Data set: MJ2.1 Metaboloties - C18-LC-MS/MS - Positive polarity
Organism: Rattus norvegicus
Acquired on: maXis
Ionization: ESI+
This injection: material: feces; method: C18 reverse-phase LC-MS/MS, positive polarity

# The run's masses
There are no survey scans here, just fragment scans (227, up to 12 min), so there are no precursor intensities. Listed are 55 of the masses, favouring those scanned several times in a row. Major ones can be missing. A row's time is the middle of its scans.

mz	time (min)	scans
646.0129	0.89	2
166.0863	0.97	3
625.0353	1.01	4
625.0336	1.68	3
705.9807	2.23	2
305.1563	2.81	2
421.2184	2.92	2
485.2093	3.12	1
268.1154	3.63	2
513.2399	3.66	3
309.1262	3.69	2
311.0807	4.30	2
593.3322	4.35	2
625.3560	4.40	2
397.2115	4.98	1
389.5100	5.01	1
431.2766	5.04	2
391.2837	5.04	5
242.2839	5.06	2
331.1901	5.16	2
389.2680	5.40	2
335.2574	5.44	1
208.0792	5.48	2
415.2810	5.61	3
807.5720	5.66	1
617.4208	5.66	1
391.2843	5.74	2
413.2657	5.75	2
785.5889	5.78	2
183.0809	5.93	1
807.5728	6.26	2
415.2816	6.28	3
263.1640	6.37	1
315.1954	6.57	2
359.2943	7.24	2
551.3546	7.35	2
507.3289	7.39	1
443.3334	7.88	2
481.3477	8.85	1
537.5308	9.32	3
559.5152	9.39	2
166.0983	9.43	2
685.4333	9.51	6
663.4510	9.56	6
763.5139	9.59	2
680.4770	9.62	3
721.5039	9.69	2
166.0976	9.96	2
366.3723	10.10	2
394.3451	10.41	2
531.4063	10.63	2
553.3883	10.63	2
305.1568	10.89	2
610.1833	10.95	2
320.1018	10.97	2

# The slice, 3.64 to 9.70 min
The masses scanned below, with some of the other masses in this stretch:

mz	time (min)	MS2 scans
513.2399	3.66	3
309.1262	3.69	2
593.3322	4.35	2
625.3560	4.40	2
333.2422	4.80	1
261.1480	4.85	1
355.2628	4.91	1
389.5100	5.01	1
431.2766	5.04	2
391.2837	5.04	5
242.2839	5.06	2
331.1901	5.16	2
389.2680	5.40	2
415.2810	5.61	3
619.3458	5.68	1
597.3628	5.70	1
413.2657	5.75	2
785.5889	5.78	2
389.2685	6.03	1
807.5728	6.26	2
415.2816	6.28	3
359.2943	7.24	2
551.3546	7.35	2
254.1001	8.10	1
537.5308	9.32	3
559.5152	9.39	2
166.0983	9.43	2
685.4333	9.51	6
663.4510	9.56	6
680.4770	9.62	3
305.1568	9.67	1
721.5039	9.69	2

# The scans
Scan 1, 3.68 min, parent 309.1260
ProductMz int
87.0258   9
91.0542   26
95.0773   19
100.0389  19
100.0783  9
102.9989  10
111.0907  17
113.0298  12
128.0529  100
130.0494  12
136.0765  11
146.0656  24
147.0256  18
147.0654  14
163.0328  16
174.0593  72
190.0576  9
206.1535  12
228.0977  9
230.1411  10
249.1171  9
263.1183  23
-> Assigned product ions: 174.0593 C7H12NO2S+, 128.0529 C6H10NS+. Likely benzylpenilloic acid, CC1(C)SC(CNC(=O)Cc2ccccc2)NC1C(=O)O (C15H20N2O3S, [M+H]+). Estimated probability 0.73.
Possible structures for C15H20N2O3S [M+H]+ (probability):
- benzylpenilloic acid, CC1(C)SC(CNC(=O)Cc2ccccc2)NC1C(=O)O: 0.73
- none of these: 0.27

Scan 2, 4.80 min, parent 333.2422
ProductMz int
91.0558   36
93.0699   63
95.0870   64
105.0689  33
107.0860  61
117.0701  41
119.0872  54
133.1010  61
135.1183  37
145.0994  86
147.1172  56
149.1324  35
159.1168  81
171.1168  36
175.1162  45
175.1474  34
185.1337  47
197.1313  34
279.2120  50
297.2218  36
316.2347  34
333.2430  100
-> Composition C21H33O3+; not identified further. A better scan would help confirm this.

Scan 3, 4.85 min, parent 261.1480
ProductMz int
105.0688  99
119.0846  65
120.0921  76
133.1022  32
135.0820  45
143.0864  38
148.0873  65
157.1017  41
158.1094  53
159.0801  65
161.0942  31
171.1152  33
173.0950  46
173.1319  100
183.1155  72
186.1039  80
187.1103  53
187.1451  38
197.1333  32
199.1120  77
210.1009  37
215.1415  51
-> Precursor loses CH2O2 + H2O to 197.1333. Low-mass fragments fit 173.1319 C13H17+, 157.1017 C12H13+, 143.0864 C11H11+.

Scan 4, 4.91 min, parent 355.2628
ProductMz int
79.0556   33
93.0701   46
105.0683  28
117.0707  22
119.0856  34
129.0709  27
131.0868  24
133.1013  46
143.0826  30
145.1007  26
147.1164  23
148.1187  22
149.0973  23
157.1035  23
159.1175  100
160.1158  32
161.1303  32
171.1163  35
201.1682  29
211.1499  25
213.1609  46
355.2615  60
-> Assigned ions: 171.1163 C13H15+, 159.1175 C12H15+, 133.1013 C10H13+, 129.0709 C10H9+, 119.0856 C9H11+, 93.0701 C7H9+. Composition C24H35O2+; not identified further. May be an in-source fragment.

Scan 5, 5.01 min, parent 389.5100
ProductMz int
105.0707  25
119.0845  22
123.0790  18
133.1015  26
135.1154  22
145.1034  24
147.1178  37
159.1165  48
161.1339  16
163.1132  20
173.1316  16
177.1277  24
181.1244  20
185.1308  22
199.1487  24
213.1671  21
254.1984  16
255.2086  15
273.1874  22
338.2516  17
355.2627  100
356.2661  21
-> Low-mass fragments fit 159.1165 C12H15+, 147.1178 C11H15+, 133.1015 C10H13+, 105.0707 C8H9+.

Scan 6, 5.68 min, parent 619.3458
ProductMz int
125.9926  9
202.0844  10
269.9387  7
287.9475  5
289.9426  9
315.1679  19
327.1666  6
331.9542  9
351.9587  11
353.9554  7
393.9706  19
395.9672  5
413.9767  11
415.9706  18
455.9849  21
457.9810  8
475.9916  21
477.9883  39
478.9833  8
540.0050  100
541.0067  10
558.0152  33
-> Composition C33H48N4NaO6+; not identified further. This ion alone may not settle the call. Much of the strong signal is not assigned to this ion.

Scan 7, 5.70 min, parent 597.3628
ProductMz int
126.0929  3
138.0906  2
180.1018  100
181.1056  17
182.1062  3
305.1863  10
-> Assigned product ions: 305.1863 C17H25N2O3+, 180.1018 C10H14NO2+. Tentatively Stercobilinogen, CCC1C(=O)NC(Cc2[nH]c(Cc3[nH]c(CC4NC(=O)C(C)C4CC)c(C)c3CCC(=O)O)c(CCC(=O)O)c2C)C1C (C33H48N4O6, [M+H]+). Estimated probability 0.69. Likely class: Tetrapyrroles and derivatives.
Possible structures for C33H48N4O6 [M+H]+ (probability):
- Stercobilinogen, CCC1C(=O)NC(Cc2[nH]c(Cc3[nH]c(CC4NC(=O)C(C)C4CC)c(C)c3CCC(=O)O)c(CCC(=O)O)c2C)C1C: 0.69
- none of these: 0.31

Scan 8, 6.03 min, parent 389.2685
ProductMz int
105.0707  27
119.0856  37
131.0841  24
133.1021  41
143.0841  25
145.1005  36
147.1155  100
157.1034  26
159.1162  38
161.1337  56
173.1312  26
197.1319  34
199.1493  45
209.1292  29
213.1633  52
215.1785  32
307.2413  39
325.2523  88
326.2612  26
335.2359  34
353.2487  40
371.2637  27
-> Assigned product ions: 325.2523 C23H33O+, 213.1633 C16H21+. Composition C24H37O4+; not identified further.

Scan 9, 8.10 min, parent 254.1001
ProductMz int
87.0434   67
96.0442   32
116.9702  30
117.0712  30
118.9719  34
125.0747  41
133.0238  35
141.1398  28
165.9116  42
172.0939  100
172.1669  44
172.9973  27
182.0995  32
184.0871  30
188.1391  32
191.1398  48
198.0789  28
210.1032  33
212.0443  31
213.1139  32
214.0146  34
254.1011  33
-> Low-mass fragments fit 87.0434 C4H7O2+.

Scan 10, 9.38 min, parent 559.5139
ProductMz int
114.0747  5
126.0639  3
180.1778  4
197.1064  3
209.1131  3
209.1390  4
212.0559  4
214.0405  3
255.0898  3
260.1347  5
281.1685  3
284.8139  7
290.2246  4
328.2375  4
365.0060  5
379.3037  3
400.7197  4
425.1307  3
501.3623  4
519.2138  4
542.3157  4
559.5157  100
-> Ion formula probably C34H68N2NaO2+. This ion alone may not settle the call.

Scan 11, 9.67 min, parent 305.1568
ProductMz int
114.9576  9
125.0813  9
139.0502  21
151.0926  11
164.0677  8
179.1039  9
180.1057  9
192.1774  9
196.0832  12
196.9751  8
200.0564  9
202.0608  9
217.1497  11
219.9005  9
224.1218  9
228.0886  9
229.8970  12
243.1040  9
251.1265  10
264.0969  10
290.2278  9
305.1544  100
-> Precursor loses 3 H2O to 251.1265. Low-mass fragments fit 139.0502 C6H7N2O2+.

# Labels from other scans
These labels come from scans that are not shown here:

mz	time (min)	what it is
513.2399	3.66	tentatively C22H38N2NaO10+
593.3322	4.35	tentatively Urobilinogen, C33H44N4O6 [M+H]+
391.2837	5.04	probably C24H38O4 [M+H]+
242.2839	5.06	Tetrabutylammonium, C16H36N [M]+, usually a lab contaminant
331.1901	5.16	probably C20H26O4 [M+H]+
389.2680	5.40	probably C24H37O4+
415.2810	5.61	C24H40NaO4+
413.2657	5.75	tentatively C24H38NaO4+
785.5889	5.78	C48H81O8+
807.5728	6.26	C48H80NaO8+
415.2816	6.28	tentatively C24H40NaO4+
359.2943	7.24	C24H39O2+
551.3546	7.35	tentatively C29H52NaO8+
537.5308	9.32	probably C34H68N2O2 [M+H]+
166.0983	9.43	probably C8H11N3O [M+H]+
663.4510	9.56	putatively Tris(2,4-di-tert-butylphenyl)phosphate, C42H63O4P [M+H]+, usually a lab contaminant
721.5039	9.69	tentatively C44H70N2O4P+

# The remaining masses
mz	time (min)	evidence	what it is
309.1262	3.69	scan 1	likely benzylpenilloic acid, C15H20N2O3S [M+H]+
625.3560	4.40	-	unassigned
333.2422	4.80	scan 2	probably C21H33O3+
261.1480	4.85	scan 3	unassigned
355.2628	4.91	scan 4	probably C24H35O2+
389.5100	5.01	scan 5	unassigned
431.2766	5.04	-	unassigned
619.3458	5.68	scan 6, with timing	probably [M+Na]+ of the molecule that gives 597.3628 (tentatively Stercobilinogen)
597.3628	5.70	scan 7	tentatively Stercobilinogen, C33H48N4O6 [M+H]+
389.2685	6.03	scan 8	probably C24H37O4+
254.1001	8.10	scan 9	unassigned
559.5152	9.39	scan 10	tentatively C34H68N2NaO2+
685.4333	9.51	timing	probably [M+Na]+ of the molecule that gives 663.4510 (putatively Tris(2,4-di-tert-butylphenyl)phosphate), usually a lab contaminant
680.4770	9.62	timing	probably [M+NH4]+ of the molecule that gives 663.4510 (putatively Tris(2,4-di-tert-butylphenyl)phosphate), usually a lab contaminant
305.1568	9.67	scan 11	unassigned

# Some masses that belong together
- At 5.70 min, 2 masses probably come from one molecule, tentatively Stercobilinogen (C33H48N4O6): 597.3628 [M+H]+ and 619.3458 [M+Na]+.
- At 9.56 min, 3 masses probably come from one molecule, putatively Tris(2,4-di-tert-butylphenyl)phosphate (C42H63O4P), usually a lab contaminant: 663.4510 [M+H]+, 685.4333 [M+Na]+ and 680.4770 [M+NH4]+.